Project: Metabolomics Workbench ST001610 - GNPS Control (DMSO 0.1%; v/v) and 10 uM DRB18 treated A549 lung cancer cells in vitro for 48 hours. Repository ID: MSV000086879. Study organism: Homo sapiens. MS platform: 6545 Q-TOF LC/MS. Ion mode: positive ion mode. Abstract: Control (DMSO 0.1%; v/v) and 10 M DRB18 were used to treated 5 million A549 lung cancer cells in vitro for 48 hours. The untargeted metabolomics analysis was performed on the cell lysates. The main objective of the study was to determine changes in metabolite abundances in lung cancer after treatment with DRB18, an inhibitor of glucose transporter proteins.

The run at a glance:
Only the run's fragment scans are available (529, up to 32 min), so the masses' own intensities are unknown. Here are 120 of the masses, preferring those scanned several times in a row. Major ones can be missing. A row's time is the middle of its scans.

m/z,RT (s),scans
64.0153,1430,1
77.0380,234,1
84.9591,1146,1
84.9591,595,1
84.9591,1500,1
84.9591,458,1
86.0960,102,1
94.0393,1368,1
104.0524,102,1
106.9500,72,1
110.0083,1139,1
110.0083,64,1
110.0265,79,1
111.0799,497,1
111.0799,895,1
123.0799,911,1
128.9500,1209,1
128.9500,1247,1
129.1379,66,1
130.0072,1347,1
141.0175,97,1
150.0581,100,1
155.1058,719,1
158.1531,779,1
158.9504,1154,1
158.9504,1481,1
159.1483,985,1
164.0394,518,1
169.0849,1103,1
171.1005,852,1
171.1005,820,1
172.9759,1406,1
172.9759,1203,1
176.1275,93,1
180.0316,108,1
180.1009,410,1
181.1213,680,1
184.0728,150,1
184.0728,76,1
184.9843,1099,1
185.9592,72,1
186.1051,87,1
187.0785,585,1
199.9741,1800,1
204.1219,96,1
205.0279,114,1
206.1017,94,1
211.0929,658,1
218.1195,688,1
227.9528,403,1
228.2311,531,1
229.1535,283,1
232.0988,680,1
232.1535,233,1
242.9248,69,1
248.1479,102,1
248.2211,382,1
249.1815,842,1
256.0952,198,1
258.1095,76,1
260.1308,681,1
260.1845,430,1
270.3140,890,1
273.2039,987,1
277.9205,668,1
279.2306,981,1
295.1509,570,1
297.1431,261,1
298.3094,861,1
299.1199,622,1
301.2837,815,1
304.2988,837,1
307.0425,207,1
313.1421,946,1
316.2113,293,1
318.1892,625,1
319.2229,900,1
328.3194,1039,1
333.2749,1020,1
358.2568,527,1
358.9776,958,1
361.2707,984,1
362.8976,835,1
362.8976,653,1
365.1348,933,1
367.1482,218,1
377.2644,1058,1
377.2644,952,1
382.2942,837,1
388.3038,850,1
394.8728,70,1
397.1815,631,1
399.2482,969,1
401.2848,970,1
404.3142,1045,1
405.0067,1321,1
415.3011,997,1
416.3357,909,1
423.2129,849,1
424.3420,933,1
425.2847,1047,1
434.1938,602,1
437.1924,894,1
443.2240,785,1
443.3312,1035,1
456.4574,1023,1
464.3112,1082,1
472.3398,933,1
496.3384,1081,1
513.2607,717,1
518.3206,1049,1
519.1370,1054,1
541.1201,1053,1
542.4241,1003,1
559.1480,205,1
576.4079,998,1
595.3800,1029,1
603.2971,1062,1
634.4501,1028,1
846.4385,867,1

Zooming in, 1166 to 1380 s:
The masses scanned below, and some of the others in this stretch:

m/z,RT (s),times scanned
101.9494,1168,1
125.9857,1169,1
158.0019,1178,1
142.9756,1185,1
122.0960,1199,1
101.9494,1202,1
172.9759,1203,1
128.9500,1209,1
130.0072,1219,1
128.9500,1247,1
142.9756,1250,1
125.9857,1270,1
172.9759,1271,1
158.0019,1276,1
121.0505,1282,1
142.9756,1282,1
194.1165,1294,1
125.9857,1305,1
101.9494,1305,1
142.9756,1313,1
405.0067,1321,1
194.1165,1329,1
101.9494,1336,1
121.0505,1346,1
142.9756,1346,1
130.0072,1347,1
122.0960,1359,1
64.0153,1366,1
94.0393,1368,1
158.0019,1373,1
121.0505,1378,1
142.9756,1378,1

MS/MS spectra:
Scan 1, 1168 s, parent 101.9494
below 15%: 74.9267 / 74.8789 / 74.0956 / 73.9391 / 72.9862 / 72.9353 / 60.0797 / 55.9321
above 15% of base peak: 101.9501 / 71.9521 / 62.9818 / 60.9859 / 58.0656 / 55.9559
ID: Likely inorganic or metal-containing ion.

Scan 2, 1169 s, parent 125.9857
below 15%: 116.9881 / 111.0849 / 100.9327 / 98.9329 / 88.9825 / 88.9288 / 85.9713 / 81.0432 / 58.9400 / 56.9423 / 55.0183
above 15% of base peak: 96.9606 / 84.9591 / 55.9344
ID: Likely inorganic or metal-containing ion.

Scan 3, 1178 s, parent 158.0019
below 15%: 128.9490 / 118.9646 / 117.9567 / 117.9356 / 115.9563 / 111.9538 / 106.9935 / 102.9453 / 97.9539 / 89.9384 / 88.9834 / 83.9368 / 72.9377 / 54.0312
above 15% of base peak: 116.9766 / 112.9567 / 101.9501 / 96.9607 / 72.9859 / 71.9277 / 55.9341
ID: Likely inorganic or metal-containing ion.

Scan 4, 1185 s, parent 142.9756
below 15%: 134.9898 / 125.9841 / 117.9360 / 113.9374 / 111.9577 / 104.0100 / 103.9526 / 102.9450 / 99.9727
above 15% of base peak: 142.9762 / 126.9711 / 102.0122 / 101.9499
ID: Likely inorganic or metal-containing ion.

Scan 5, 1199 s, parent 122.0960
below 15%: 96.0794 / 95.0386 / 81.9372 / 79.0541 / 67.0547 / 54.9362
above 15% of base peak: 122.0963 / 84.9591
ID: Ion formula probably C8H12N+.

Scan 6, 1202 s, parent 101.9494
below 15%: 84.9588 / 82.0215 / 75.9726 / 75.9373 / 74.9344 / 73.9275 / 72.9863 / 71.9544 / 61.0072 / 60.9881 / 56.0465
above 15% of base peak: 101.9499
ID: Likely inorganic or metal-containing ion. A better scan would help confirm this.

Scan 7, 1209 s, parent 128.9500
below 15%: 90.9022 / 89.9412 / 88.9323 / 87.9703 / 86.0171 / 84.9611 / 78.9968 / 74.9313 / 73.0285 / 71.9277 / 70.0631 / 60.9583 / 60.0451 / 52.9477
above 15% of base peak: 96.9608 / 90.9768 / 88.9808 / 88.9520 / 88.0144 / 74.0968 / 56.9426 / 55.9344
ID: Likely inorganic or metal-containing ion.

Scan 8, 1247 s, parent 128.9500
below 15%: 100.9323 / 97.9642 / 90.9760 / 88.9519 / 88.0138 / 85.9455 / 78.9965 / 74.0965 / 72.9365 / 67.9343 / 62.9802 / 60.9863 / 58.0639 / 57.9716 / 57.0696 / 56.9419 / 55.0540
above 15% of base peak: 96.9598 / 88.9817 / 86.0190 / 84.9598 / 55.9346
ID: Likely inorganic or metal-containing ion.

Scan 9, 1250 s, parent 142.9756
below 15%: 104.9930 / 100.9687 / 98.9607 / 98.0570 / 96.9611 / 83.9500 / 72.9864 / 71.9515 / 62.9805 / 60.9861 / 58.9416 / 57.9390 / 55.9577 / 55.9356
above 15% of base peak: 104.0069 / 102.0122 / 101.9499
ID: Likely inorganic or metal-containing ion.

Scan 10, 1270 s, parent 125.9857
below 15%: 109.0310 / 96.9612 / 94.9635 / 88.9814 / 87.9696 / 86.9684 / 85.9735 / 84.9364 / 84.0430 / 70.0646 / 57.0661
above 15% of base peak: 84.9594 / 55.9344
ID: Likely inorganic or metal-containing ion.

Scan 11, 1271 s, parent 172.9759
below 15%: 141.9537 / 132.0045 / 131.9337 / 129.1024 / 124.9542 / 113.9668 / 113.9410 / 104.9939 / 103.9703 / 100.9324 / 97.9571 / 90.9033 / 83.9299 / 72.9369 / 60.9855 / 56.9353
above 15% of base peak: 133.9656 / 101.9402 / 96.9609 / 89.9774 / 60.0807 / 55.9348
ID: No annotation.

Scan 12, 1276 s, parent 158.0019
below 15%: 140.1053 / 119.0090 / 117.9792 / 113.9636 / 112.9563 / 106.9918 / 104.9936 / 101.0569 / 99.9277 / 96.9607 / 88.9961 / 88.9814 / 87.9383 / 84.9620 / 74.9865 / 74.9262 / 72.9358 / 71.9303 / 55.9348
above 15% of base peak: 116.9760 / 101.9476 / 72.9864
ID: Likely inorganic or metal-containing ion.

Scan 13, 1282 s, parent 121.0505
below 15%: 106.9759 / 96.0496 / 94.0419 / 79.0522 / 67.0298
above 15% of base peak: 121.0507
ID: Likely formula C5H4N4 ([M+H]+, ion C5H5N4+).

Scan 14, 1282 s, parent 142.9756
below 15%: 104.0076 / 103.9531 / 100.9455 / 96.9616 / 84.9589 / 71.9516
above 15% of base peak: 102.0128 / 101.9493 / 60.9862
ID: Likely inorganic or metal-containing ion.

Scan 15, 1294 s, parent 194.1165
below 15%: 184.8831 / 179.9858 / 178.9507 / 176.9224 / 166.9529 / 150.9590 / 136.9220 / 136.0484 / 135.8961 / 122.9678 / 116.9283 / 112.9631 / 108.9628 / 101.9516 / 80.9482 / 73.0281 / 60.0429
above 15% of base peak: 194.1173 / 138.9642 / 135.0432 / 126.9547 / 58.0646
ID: Likely formula C11H15NO2 ([M+H]+, ion C11H16NO2+).
Peak assignments: m/z 194.1173 precursor | m/z 135.0432 C8H7O2+ (C3H9N lost) | m/z 73.0281 C3H5O2+ | m/z 58.0646 C3H8N+

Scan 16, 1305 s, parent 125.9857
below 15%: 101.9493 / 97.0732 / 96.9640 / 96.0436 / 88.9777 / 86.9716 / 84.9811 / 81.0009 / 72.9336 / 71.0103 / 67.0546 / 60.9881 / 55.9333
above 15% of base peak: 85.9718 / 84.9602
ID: Likely inorganic or metal-containing ion.

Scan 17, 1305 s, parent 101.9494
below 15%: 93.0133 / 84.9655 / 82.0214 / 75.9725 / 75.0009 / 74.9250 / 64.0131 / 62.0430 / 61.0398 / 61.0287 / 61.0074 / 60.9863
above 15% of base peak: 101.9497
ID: Likely inorganic or metal-containing ion. A better scan would help confirm this.

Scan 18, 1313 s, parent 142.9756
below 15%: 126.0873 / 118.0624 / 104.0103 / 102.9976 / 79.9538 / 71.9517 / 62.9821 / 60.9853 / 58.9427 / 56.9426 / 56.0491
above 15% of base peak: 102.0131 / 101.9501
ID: Likely inorganic or metal-containing ion.

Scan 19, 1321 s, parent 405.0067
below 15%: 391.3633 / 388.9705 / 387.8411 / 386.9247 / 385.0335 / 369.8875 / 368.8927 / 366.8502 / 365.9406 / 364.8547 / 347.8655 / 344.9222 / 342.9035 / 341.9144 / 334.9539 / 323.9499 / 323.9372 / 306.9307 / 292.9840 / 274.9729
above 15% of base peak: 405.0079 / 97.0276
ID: [M+H]+ of C9H14N2O12P2; best candidate, uncertain: Uridine 5'-diphosphate, O=c1ccn(C2OC(COP(=O)(O)OP(=O)(O)O)C(O)C2O)c(=O)[nH]1. Likely class: Pyrimidine nucleotides.
Peak assignments: m/z 405.0079 precursor | m/z 334.9539 C6H9O12P2+ (C3H6N2 lost) | m/z 323.9499 C4H8NO12P2+ (C5H7N lost) | m/z 274.9729 C5H9O9P2+ | m/z 97.0276 C5H5O2+
Ranked candidates for C9H14N2O12P2 [M+H]+: Uridine 5'-diphosphate, O=c1ccn(C2OC(COP(=O)(O)OP(=O)(O)O)C(O)C2O)c(=O)[nH]1 (0.56) | O=c1ccn(C2OC(CO)C(O)C2OP(=O)(O)OP(=O)(O)O)c(=O)[nH]1 (0.03) | something else (0.41)

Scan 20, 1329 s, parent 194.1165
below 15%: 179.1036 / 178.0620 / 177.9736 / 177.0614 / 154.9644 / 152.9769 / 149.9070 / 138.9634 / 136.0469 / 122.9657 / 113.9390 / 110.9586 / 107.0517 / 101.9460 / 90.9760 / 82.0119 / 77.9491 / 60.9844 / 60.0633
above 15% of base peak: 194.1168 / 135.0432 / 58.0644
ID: Likely formula C11H15NO2 ([M+H]+, ion C11H16NO2+).
Peak assignments: m/z 194.1168 precursor | m/z 135.0432 C8H7O2+ (C3H9N lost) | m/z 58.0644 C3H8N+

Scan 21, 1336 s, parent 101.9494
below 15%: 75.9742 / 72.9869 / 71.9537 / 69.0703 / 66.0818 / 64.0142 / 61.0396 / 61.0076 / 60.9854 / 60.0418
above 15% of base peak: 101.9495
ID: Likely inorganic or metal-containing ion. A better scan would help confirm this.

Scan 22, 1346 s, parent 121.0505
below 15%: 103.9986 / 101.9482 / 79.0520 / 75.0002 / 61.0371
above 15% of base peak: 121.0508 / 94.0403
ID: [M+H]+ of C5H4N4; best candidate, uncertain: Purine, c1ncc2nc[nH]c2n1.

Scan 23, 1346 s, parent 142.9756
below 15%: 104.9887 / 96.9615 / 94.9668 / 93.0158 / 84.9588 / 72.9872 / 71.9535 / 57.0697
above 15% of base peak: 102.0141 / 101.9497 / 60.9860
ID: Likely inorganic or metal-containing ion.

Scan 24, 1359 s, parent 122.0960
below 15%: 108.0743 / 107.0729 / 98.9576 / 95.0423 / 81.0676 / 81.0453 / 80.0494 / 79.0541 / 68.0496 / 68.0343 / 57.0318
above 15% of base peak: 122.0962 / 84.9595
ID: Ion formula probably C8H12N+.

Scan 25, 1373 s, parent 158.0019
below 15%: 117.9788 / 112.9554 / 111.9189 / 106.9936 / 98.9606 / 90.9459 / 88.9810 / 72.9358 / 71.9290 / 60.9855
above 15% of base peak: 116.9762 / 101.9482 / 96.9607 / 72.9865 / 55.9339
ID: Likely inorganic or metal-containing ion.

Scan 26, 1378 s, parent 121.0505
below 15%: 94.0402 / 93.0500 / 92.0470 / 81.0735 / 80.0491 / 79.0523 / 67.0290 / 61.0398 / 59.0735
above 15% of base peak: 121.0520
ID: Ion formula probably C5H5N4+.

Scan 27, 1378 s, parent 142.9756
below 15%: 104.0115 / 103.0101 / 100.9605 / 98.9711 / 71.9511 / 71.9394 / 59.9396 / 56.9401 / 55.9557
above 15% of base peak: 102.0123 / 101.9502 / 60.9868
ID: Likely inorganic or metal-containing ion.

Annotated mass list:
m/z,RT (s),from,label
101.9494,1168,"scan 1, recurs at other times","probably an inorganic or metal-containing ion (perhaps background, or a peak's tail)"
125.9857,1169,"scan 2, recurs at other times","probably an inorganic or metal-containing ion (perhaps background, or a peak's tail)"
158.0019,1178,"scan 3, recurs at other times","probably an inorganic or metal-containing ion (perhaps background, or a peak's tail)"
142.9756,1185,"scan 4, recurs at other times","probably an inorganic or metal-containing ion (perhaps background, or a peak's tail)"
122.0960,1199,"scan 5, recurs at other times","tentatively C8H12N+ (perhaps background, or a peak's tail)"
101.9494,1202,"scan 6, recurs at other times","probably an inorganic or metal-containing ion (perhaps background, or a peak's tail)"
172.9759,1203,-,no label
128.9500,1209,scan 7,probably an inorganic or metal-containing ion
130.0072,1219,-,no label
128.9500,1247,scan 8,probably an inorganic or metal-containing ion
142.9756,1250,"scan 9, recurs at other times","probably an inorganic or metal-containing ion (perhaps background, or a peak's tail)"
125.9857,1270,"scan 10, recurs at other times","probably an inorganic or metal-containing ion (perhaps background, or a peak's tail)"
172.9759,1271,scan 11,no label
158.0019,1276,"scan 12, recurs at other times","probably an inorganic or metal-containing ion (perhaps background, or a peak's tail)"
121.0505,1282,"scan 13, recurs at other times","probably C5H4N4 [M+H]+ (perhaps background, or a peak's tail)"
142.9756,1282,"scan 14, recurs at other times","probably an inorganic or metal-containing ion (perhaps background, or a peak's tail)"
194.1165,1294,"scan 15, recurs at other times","probably C11H15NO2 [M+H]+ (perhaps background, or a peak's tail)"
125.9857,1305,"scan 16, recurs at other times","probably an inorganic or metal-containing ion (perhaps background, or a peak's tail)"
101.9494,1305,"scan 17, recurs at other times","probably an inorganic or metal-containing ion (perhaps background, or a peak's tail)"
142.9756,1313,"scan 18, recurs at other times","probably an inorganic or metal-containing ion (perhaps background, or a peak's tail)"
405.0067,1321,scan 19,"tentatively Uridine 5'-diphosphate, C9H14N2O12P2 [M+H]+"
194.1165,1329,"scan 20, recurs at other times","probably C11H15NO2 [M+H]+ (perhaps background, or a peak's tail)"
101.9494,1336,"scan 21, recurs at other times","probably an inorganic or metal-containing ion (perhaps background, or a peak's tail)"
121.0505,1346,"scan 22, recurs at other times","tentatively Purine, C5H4N4 [M+H]+ (perhaps background, or a peak's tail)"
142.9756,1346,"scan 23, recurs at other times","probably an inorganic or metal-containing ion (perhaps background, or a peak's tail)"
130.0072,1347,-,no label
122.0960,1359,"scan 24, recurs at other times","tentatively C8H12N+ (perhaps background, or a peak's tail)"
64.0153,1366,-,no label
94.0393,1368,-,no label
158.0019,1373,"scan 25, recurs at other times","probably an inorganic or metal-containing ion (perhaps background, or a peak's tail)"
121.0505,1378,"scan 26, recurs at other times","tentatively C5H5N4+ (perhaps background, or a peak's tail)"
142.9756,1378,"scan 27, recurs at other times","probably an inorganic or metal-containing ion (perhaps background, or a peak's tail)"